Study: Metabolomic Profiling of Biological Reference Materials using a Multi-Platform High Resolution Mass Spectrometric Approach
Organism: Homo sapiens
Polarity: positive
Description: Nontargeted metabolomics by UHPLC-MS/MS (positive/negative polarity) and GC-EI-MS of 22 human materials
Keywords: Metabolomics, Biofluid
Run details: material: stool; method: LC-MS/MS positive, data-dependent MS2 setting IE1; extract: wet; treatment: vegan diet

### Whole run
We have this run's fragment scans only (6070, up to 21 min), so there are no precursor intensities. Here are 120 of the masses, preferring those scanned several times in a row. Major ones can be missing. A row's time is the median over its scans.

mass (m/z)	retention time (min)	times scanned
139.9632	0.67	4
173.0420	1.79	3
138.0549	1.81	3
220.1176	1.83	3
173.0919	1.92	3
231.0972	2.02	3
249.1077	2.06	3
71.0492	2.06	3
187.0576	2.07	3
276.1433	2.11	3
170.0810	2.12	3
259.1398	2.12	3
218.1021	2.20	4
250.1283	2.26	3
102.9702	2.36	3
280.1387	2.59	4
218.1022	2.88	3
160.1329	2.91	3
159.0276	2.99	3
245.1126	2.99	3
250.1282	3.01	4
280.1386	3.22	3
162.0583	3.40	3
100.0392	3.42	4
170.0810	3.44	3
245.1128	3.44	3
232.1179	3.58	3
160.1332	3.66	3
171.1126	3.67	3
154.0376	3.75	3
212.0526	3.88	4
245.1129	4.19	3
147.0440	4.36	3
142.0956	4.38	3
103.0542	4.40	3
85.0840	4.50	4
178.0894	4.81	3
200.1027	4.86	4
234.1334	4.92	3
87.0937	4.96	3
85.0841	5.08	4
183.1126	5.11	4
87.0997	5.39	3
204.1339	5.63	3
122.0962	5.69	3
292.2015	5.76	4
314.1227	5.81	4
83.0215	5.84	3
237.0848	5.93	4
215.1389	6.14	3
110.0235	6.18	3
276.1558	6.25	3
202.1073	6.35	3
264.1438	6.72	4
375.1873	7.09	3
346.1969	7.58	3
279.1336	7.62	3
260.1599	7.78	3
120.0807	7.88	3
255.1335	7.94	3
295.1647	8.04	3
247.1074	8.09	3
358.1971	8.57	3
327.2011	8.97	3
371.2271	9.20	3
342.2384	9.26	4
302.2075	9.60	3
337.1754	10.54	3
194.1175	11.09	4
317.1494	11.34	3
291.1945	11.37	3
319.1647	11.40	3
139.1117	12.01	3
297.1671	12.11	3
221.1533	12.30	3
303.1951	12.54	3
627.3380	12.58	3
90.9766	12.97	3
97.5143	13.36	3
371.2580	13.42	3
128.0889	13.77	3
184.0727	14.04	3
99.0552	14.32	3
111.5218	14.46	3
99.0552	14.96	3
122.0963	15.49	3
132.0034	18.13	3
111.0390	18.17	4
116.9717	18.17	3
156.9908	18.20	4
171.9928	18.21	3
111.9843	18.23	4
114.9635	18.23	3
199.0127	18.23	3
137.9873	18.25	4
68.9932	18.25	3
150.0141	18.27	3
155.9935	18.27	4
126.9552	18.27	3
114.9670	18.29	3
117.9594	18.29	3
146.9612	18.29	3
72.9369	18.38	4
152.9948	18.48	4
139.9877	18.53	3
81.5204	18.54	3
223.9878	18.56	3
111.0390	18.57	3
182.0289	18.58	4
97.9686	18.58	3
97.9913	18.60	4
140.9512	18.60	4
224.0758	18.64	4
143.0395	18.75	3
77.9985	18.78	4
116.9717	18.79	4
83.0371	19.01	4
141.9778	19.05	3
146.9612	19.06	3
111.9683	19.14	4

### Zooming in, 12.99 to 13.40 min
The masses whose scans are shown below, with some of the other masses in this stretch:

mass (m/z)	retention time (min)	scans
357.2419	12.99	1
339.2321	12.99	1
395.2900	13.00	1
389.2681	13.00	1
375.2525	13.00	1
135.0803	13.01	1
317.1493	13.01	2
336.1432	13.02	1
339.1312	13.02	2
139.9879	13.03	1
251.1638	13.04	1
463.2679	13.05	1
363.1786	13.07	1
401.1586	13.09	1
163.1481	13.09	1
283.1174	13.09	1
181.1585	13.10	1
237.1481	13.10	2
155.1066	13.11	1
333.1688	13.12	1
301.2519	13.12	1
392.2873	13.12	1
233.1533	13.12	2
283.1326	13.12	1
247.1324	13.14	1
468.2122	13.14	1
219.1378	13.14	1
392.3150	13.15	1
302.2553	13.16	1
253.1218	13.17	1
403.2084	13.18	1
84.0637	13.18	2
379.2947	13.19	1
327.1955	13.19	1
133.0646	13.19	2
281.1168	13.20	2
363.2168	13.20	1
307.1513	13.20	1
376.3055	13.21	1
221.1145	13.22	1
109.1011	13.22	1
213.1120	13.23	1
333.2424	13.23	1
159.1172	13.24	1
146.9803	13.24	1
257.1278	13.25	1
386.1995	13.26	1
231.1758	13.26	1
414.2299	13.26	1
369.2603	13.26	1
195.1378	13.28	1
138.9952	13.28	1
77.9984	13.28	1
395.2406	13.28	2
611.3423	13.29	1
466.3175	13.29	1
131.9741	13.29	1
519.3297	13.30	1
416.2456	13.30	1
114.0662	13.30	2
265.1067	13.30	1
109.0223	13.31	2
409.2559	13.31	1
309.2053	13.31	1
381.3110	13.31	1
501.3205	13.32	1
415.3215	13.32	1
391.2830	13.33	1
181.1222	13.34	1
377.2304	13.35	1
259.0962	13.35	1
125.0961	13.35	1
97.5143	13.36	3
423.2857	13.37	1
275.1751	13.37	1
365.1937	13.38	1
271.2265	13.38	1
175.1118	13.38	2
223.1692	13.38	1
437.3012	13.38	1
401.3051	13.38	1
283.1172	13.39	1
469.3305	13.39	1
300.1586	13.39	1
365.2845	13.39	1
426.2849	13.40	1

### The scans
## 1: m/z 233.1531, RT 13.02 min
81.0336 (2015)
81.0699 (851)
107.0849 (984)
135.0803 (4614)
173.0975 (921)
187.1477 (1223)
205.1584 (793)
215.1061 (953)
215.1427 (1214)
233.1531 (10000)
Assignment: The ion is C15H21O2+. Likely class: Prenol lipids.
Peak assignments:
  81.0336 = C5H5O+
  81.0699 = C6H9+
  107.0849 = C8H11+
  135.0803 = C9H11O+ loss of C6H10O
  187.1477 = C14H19+ loss of CH2O2
  205.1584 = C14H21O+ loss of CO
  215.1427 = C15H19O+ loss of H2O
  233.1531 = C15H21O2+ (precursor)

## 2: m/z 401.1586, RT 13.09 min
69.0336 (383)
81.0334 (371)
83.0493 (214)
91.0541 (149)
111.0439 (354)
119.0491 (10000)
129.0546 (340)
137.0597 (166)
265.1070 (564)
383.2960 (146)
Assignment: C22H25O7+; most likely C22H24O7 as [M+H]+. No structure assigned.
Peak assignments:
  119.0491 = C8H7O+
  265.1070 = C14H17O5+

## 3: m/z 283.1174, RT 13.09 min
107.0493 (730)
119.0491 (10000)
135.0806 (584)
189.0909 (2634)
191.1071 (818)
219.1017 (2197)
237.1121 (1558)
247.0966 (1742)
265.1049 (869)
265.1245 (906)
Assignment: C14H19O6+; most likely C14H18O6 as [M+H]+. No structure assigned.
Peak assignments:
  107.0493 = C7H7O+
  119.0491 = C8H7O+
  135.0806 = C9H11O+
  189.0909 = C12H13O2+ loss of C2H6O4
  191.1071 = C12H15O2+ loss of C2H4O4
  219.1017 = C13H15O3+ loss of CH2O2 + H2O
  237.1121 = C13H17O4+ loss of CH2O2
  247.0966 = C14H15O4+ loss of 2 H2O

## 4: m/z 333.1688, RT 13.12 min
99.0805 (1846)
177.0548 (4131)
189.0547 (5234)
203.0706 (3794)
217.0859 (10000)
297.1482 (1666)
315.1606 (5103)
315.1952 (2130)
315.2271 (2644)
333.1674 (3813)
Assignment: Best ion formula, uncertain: C19H25O5+.
Peak assignments:
  99.0805 = C6H11O+
  177.0548 = C10H9O3+
  189.0547 = C11H9O3+
  203.0706 = C12H11O3+
  217.0859 = C13H13O3+
  297.1482 = C19H21O3+ loss of 2 H2O
  333.1674 = C19H25O5+ (precursor)

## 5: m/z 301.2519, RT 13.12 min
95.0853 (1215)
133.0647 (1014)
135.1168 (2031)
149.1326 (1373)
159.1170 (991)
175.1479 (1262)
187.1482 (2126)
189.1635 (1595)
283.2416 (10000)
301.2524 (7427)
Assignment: The ion is C21H33O+.
Peak assignments:
  95.0853 = C7H11+
  133.0647 = C9H9O+
  135.1168 = C10H15+
  149.1326 = C11H17+
  159.1170 = C12H15+
  175.1479 = C13H19+
  187.1482 = C14H19+
  189.1635 = C14H21+
  283.2416 = C21H31+ loss of H2O
  301.2524 = C21H33O+ (precursor)

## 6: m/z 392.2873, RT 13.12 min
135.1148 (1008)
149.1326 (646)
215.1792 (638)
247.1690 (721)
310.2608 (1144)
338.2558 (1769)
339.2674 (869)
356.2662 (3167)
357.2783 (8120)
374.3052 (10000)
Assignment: Best ion formula, uncertain: C24H39O4+. What was isolated is the M+1 isotope of that ion.

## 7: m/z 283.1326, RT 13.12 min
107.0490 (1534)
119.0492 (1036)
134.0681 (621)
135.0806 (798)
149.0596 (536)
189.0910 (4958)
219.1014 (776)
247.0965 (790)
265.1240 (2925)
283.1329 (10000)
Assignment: C18H19O3+; most likely C18H18O3 as [M+H]+. No structure assigned.
Peak assignments:
  107.0490 = C7H7O+
  119.0492 = C8H7O+
  135.0806 = C9H11O+
  149.0596 = C9H9O2+
  189.0910 = C12H13O2+ loss of C6H6O
  219.1014 = C13H15O3+ loss of C5H4
  283.1329 = C18H19O3+ (precursor)

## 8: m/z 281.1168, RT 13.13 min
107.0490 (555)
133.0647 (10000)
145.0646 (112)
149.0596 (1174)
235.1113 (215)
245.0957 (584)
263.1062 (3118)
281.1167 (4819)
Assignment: The ion is C18H17O3+. Likely class: Furanoid lignans.
Peak assignments:
  107.0490 = C7H7O+
  133.0647 = C9H9O+
  149.0596 = C9H9O2+
  245.0957 = C18H13O+ loss of 2 H2O
  263.1062 = C18H15O2+ loss of H2O
  281.1167 = C18H17O3+ (precursor)

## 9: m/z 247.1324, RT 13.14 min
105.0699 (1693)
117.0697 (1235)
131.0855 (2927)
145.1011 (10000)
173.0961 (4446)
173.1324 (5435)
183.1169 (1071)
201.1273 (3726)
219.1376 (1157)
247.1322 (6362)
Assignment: The ion is C15H19O3+.
Peak assignments:
  105.0699 = C8H9+
  117.0697 = C9H9+
  131.0855 = C10H11+
  145.1011 = C11H13+
  173.0961 = C12H13O+ loss of C3H6O2
  173.1324 = C13H17+ loss of C2H2O3
  183.1169 = C14H15+ loss of CH2O2 + H2O
  201.1273 = C14H17O+ loss of CH2O2
  219.1376 = C14H19O2+ loss of CO
  247.1322 = C15H19O3+ (precursor)

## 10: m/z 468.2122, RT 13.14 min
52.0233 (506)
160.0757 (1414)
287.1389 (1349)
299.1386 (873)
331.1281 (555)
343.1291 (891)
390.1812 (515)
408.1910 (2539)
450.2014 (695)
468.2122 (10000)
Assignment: C25H30N3O6+; most likely C25H29N3O6 as [M+H]+. No structure assigned.
Possible structures for C25H29N3O6 [M+H]+ (probability):
  CCC1=C(C)C(=Cc2[nH]c(C=C3NC(=O)C(C)=C3CCC(=O)O)c(CCC(=O)O)c2C)NC1=O (in silico) (10%)
  CCC1=C(C)C(=O)NC1=Cc1[nH]c(C=C2NC(=O)C(C)=C2CCC(=O)O)c(CCC(=O)O)c1C (in silico) (3%)
  not listed (87%)
Peak assignments:
  160.0757 = C10H10NO+
  287.1389 = C16H19N2O3+
  299.1386 = C17H19N2O3+
  331.1281 = C17H19N2O5+
  343.1291 = C18H19N2O5+
  390.1812 = C23H24N3O3+ loss of C2H6O3
  408.1910 = C23H26N3O4+ loss of C2H4O2
  450.2014 = C25H28N3O5+ loss of H2O
  468.2122 = C25H30N3O6+ (precursor)

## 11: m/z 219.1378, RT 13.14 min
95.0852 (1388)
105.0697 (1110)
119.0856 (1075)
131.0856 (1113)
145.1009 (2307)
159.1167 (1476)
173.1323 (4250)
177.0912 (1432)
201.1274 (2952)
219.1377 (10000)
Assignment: The ion is C14H19O2+.
Peak assignments:
  95.0852 = C7H11+
  105.0697 = C8H9+
  119.0856 = C9H11+
  131.0856 = C10H11+ loss of C4H8O2
  145.1009 = C11H13+ loss of C3H6O2
  159.1167 = C12H15+ loss of C2H4O2
  173.1323 = C13H17+ loss of CH2O2
  177.0912 = C11H13O2+ loss of C3H6
  201.1274 = C14H17O+ loss of H2O
  219.1377 = C14H19O2+ (precursor)

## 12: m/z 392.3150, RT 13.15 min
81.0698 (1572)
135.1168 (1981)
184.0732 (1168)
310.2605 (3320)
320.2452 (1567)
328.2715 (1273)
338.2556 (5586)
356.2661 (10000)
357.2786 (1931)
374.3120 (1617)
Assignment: Best ion formula, uncertain: C24H42NO3+. This scan alone may not settle the call. Much of the strong signal is not assigned to this ion.

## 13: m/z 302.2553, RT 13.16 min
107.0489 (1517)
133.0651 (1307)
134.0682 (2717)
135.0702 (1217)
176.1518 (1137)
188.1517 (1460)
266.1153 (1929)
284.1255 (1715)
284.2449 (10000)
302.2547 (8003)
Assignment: The ion is C21H33O+. What was isolated is the M+1 isotope of that ion.

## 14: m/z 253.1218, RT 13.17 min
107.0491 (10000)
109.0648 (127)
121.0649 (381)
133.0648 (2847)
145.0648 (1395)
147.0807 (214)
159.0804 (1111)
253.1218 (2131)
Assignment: The ion is C17H17O2+.
Possible structures for C17H16O2 [M+H]+ (probability):
  2,2'-spirobi[1,3-dihydroindene]-5,5'-diol, Oc1ccc2c(c1)CC1(C2)Cc2ccc(O)cc2C1 (5%)
  1,5-bis(4-hydroxyphenyl)-1,4-pentadiene, Oc1ccc(C=CCC=Cc2ccc(O)cc2)cc1 (4%)
  Oc1ccc(CC2CC=Cc3cc(O)ccc32)cc1 (3%)
  not listed (88%)
Peak assignments:
  107.0491 = C7H7O+
  133.0648 = C9H9O+
  145.0648 = C10H9O+
  159.0804 = C11H11O+ loss of C6H6O
  253.1218 = C17H17O2+ (precursor)

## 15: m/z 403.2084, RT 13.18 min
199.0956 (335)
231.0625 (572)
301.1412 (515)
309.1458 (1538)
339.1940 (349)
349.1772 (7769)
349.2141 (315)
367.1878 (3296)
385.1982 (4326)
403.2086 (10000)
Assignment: Best ion formula, uncertain: C21H32NaO6+.
Possible structures for C21H32O6 [M+Na]+ (probability):
  CC(C)CC(=O)C1=C(O)C2(O)C(CC3C(C)(C)C(C(C)(C)O)CC32O)C1=O (10%)
  not listed (90%)
Peak assignments:
  199.0956 = C10H15O4+
  231.0625 = C11H12NaO4+
  301.1412 = C16H22NaO4+
  339.1940 = C20H28NaO3+ loss of CH2O2 + H2O
  385.1982 = C21H30NaO5+ loss of H2O
  403.2086 = C21H32NaO6+ (precursor)

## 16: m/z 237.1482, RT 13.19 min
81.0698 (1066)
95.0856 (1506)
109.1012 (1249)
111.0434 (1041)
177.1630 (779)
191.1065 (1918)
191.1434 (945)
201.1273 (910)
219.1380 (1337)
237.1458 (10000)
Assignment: Mass differences fit H2O to 219.1380, 2 H2O to 201.1273, CH2O2 to 191.1434, C2H6O to 191.1065. Low-mass fragments fit 109.1012 C8H13+, 95.0856 C7H11+, 81.0698 C6H9+.

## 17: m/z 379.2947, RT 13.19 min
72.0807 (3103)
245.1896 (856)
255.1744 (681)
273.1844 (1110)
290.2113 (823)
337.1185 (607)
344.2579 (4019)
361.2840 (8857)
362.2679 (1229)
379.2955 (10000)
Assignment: C22H39N2O3+; most likely C22H38N2O3 as [M+H]+. No structure assigned.
Peak assignments:
  72.0807 = C4H10N+
  245.1896 = C17H25O+
  290.2113 = C18H28NO2+ loss of C4H11NO
  344.2579 = C22H34NO2+ loss of H2O + NH3
  361.2840 = C22H37N2O2+ loss of H2O
  362.2679 = C22H36NO3+ loss of NH3
  379.2955 = C22H39N2O3+ (precursor)

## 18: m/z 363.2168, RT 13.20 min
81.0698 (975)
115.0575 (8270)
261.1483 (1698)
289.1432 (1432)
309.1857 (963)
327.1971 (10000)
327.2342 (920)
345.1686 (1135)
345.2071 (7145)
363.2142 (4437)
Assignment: Best ion formula, uncertain: C21H31O5+. This scan alone may not settle the call.

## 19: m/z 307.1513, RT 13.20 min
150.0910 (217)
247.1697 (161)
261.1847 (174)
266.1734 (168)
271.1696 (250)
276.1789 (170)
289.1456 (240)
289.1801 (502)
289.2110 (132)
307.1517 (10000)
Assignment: Best ion formula, uncertain: C15H24NaO5+. This scan alone may not settle the call.

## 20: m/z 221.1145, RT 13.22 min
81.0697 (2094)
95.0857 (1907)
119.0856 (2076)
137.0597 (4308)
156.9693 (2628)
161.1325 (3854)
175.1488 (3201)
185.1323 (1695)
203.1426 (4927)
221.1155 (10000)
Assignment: Best ion formula, uncertain: C11H18NaO3+.
Peak assignments:
  81.0697 = C6H9+
  95.0857 = C7H11+
  119.0856 = C9H11+
  137.0597 = C8H9O2+
  221.1155 = C11H18NaO3+ (precursor)

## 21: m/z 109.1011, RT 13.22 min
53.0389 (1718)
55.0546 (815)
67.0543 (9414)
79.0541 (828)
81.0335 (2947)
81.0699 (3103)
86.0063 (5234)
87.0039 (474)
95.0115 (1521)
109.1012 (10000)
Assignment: Best ion formula, uncertain: C8H13+.
Peak assignments:
  53.0389 = C4H5+ loss of C4H8
  55.0546 = C4H7+ loss of C4H6
  67.0543 = C5H7+ loss of C3H6
  79.0541 = C6H7+ loss of C2H6
  81.0699 = C6H9+ loss of C2H4
  109.1012 = C8H13+ (precursor)

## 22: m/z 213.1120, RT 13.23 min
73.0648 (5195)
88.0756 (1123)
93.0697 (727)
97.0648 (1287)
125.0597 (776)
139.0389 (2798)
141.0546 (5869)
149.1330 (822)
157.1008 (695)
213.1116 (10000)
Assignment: C11H17O4+; most likely C11H16O4 as [M+H]+. No structure assigned.
Peak assignments:
  73.0648 = C4H9O+
  93.0697 = C7H9+
  97.0648 = C6H9O+
  125.0597 = C7H9O2+ loss of C4H8O2
  139.0389 = C7H7O3+ loss of C4H10O
  141.0546 = C7H9O3+ loss of C4H8O
  213.1116 = C11H17O4+ (precursor)

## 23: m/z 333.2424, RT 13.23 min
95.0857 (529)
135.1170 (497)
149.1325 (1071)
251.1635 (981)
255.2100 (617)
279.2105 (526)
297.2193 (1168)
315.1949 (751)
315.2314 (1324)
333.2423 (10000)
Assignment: C21H33O3+; most likely C21H32O3 as [M+H]+. No structure assigned.
Possible structures (probability):
  Alfaxalone, CC(=O)C1CCC2C3CCC4CC(O)CCC4(C)C3C(=O)CC12C as [M+H]+ (44%)
  CC(=O)C12OC1CC1C3CCC4CC(O)CCC4(C)C3CCC12C as [M+H]+ (11%)
  5beta-dihydrodeoxycorticosterone, CC12CCC(=O)CC1CCC1C2CCC2(C)C(C(=O)CO)CCC12 as [M+H]+ (8%)
  Tetrahydrodeoxycortisol, CC12CCC(O)CC1CCC1C2CCC2(C)C1CCC2(O)C(=O)CO as [M+H-H2O]+ (6%)
  CC(=O)C1CCC2C3CC(=O)C4CC(O)CCC4(C)C3CCC12C as [M+H]+ (4%)
  not listed (27%)
Peak assignments:
  95.0857 = C7H11+
  135.1170 = C10H15+
  149.1325 = C11H17+
  251.1635 = C15H23O3+ loss of C6H10
  255.2100 = C19H27+ loss of C2H6O3
  279.2105 = C21H27+ loss of 3 H2O
  315.2314 = C21H31O2+ loss of H2O
  333.2423 = C21H33O3+ (precursor)

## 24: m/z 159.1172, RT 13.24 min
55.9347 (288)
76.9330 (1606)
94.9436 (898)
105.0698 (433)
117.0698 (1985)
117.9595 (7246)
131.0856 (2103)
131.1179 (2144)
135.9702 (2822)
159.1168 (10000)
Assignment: The ion is C12H15+. This scan alone may not settle the call.

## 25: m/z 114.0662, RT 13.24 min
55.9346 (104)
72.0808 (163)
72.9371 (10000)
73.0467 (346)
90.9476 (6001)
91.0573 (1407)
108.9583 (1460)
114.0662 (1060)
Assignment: Best ion formula, uncertain: C4H8N3O+. This spectrum alone may not be enough to confirm it. Much of the strong signal is not assigned to this ion.

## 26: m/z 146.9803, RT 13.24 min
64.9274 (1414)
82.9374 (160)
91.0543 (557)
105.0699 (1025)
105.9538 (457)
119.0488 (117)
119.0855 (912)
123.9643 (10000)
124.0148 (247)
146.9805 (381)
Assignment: Unassigned.

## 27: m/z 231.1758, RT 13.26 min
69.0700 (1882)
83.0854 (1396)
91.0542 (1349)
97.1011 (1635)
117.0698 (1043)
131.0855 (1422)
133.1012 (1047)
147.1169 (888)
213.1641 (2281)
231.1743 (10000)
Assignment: Low-mass fragments fit 147.1169 C11H15+, 133.1012 C10H13+, 131.0855 C10H11+, 117.0698 C9H9+, 97.1011 C7H13+, 91.0542 C7H7+, 83.0854 C6H11+, 69.0700 C5H9+. Possible markers: 91.0542 (benzyl or tropylium).

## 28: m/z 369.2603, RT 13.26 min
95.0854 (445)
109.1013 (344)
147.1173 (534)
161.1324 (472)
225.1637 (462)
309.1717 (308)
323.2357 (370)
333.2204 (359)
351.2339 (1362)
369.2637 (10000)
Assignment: Low-mass fragments fit 161.1324 C12H17+, 147.1173 C11H15+, 109.1013 C8H13+, 95.0854 C7H11+.

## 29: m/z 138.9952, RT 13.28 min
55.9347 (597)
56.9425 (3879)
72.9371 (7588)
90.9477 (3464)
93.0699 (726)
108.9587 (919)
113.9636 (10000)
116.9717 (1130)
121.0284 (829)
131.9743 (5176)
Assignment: Likely inorganic or metal-containing ion.

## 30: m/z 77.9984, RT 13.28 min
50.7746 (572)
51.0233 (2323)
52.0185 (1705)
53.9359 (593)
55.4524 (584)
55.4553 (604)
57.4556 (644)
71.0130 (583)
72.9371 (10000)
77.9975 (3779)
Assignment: Likely inorganic or metal-containing ion.

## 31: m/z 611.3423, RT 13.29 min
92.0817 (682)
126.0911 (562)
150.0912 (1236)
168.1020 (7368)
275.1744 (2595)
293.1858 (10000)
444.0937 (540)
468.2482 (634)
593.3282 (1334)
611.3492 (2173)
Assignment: Low-mass fragments fit 168.1020 C9H14NO2+, 150.0912 C9H12NO+, 126.0911 C7H12NO+. Formula candidates: C33H47N4O7+, score 0.12.

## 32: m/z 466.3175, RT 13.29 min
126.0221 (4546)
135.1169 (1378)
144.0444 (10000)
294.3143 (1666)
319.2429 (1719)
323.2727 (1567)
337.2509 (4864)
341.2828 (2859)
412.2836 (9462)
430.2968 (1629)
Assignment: [M+H]+ of C26H43NO6; a weak lead is glycocholic acid, CC(CCC(=O)NCC(=O)O)C1CCC2C3C(O)CC4CC(O)CCC4(C)C3CC(O)C12C or something close to it. Likely class: Steroids and steroid derivatives.
Peak assignments:
  135.1169 = C10H15+
  144.0444 = C9H6NO+
  319.2429 = C24H31+
  323.2727 = C24H35+
  341.2828 = C24H37O+
  412.2836 = C26H38NO3+ loss of 3 H2O

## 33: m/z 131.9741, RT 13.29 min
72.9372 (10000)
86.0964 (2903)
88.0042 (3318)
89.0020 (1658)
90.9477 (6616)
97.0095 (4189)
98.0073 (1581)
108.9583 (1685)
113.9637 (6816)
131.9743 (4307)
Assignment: Likely iron adduct ion: FeC2H6NO2+.

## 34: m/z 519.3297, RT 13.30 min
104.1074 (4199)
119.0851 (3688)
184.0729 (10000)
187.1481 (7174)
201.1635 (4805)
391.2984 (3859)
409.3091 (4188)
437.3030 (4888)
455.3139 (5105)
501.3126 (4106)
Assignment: Mass differences fit CH2O2 + H2O to 455.3139. Low-mass fragments fit 119.0851 C9H11+, 104.1074 C5H14NO+. Possible markers: 104.1074 (choline).

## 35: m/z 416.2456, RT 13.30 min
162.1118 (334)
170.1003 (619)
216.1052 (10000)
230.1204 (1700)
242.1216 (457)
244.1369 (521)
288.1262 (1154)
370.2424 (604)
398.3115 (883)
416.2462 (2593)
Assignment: Formula candidates: C21H38NO5S+, score 0.88. The first would be C21H37NO5S as [M+H]+. If C21H38NO5S+: fragment formulas: 288.1262 C13H22NO4S+, 244.1369 C12H22NO2S+, 242.1216 C12H20NO2S+, 230.1204 C11H20NO2S+, 216.1052 C10H18NO2S+, 170.1003 C9H16NS+.

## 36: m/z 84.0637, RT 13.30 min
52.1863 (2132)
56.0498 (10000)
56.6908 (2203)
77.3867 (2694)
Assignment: C4H7N2+; most likely C4H6N2 as [M+H]+. No structure assigned. What was isolated is the M+1 isotope of that ion.

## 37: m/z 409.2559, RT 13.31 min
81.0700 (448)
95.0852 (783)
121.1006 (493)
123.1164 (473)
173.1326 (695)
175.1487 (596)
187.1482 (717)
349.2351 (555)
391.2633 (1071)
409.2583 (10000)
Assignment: Mass differences fit C2H4O2 to 349.2351. Low-mass fragments fit 173.1326 C13H17+, 123.1164 C9H15+, 121.1006 C9H13+, 95.0852 C7H11+, 81.0700 C6H9+.

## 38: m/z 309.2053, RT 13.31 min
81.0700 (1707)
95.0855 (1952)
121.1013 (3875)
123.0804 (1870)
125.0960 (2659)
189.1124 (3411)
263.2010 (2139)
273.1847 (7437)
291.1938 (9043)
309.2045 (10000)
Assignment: The ion is C18H29O4+.
Peak assignments:
  81.0700 = C6H9+
  95.0855 = C7H11+
  121.1013 = C9H13+
  123.0804 = C8H11O+
  125.0960 = C8H13O+
  189.1124 = C9H17O4+
  263.2010 = C17H27O2+ loss of CH2O2
  273.1847 = C18H25O2+ loss of 2 H2O
  309.2045 = C18H29O4+ (precursor)

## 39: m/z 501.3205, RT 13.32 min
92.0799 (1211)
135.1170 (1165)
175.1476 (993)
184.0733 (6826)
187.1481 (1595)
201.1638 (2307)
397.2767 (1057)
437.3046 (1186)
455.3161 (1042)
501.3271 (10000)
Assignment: Mass differences fit CH2O2 to 455.3161, CH2O2 + H2O to 437.3046. Low-mass fragments fit 135.1170 C10H15+.

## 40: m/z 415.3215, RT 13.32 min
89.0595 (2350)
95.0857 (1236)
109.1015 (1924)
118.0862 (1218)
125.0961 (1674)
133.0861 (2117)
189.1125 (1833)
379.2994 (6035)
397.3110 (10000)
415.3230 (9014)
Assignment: Mass differences fit H2O to 397.3110. Low-mass fragments fit 133.0861 C6H13O3+, 125.0961 C8H13O+, 118.0862 C5H12NO2+, 109.1015 C8H13+, 95.0857 C7H11+, 89.0595 C4H9O2+. Possible markers: 133.0861 (polyethylene glycol unit), 89.0595 (polyethylene glycol unit).

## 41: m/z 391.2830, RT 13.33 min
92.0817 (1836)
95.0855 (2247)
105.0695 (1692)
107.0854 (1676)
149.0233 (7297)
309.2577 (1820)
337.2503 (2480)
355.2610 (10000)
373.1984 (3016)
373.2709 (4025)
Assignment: Best ion formula, uncertain: C24H39O4+.

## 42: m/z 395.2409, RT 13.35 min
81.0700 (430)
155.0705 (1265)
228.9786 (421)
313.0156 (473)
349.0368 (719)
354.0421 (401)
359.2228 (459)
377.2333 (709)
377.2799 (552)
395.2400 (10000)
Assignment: Best ion formula, uncertain: C20H36NaO6+. This scan alone may not settle the call.

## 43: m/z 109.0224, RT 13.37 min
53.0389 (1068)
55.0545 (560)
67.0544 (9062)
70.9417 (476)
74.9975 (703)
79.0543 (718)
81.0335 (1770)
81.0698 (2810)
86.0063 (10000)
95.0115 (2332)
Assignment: Unknown.

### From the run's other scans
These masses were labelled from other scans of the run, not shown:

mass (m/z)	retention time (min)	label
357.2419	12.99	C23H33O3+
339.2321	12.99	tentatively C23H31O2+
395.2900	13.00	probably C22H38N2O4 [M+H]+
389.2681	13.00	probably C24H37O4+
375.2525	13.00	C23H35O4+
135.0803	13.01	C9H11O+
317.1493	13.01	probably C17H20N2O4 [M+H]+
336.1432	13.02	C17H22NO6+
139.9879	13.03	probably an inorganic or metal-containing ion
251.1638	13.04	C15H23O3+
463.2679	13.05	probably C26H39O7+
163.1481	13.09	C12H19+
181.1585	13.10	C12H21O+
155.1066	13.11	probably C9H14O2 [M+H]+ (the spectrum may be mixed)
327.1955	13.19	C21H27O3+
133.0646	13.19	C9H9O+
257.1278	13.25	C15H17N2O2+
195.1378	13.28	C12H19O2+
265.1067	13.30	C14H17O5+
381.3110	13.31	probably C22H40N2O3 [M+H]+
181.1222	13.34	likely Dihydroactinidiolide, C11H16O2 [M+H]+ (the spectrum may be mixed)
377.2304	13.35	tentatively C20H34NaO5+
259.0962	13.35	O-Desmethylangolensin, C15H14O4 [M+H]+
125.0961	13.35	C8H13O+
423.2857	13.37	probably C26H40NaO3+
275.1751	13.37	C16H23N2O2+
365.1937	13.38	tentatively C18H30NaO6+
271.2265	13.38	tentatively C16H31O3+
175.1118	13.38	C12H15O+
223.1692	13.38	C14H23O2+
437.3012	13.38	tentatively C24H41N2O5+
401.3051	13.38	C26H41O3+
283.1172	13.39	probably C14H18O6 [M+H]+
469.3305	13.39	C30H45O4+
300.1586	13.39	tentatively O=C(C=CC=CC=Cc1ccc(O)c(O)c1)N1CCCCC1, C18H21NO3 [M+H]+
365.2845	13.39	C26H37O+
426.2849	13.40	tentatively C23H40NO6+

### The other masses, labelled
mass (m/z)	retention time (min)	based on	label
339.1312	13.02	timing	probably [M+Na]+ of the molecule that gives 317.1493 (C17H20N2O4)
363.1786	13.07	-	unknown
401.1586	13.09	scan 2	probably C22H24O7 [M+H]+
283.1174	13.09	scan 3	probably C14H18O6 [M+H]+
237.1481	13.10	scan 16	unknown
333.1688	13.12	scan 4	tentatively C19H25O5+
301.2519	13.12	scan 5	C21H33O+
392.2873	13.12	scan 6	perhaps an isotope peak of C24H39O4+
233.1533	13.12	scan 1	C15H21O2+
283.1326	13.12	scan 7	probably C18H18O3 [M+H]+
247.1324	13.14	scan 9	C15H19O3+
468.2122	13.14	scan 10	probably C25H29N3O6 [M+H]+
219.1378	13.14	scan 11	C14H19O2+
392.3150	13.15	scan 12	tentatively C24H42NO3+ (the spectrum may be mixed)
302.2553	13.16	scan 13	perhaps an isotope peak of C21H33O+
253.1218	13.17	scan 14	C17H17O2+
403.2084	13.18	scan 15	tentatively C21H32NaO6+
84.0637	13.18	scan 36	perhaps an isotope peak of C4H7N2+
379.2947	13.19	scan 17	probably C22H38N2O3 [M+H]+
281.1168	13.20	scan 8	C18H17O3+
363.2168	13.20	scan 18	tentatively C21H31O5+
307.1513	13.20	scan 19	tentatively C15H24NaO5+
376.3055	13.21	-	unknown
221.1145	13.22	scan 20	tentatively C11H18NaO3+
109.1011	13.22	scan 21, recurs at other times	tentatively C8H13+ (perhaps background, or a peak's tail)
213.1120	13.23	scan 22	probably C11H16O4 [M+H]+
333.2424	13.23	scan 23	probably C21H32O3 [M+H]+
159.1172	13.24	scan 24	probably C12H15+
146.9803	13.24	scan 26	unknown
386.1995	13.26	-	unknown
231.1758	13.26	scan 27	unknown
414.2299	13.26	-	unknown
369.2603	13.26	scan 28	unknown
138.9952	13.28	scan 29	probably an inorganic or metal-containing ion
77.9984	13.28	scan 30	probably an inorganic or metal-containing ion
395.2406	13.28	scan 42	tentatively C20H36NaO6+
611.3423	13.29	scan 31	unknown
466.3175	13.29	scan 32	tentatively glycocholic acid or an isomer, C26H43NO6 [M+H]+
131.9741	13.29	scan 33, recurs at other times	probably an iron adduct ion (perhaps background, or a peak's tail)
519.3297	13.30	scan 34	unknown
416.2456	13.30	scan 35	unknown
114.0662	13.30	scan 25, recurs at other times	tentatively C4H8N3O+ (the spectrum may be mixed) (perhaps background, or a peak's tail)
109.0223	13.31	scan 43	unknown
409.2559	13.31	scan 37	unknown
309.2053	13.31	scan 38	C18H29O4+
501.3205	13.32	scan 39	unknown
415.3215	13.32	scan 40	unknown
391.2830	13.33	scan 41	tentatively C24H39O4+
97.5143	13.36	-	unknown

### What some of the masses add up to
- At 13.01 min, 2 masses probably come from one molecule, C17H20N2O4: 317.1493 [M+H]+ and 339.1312 [M+Na]+.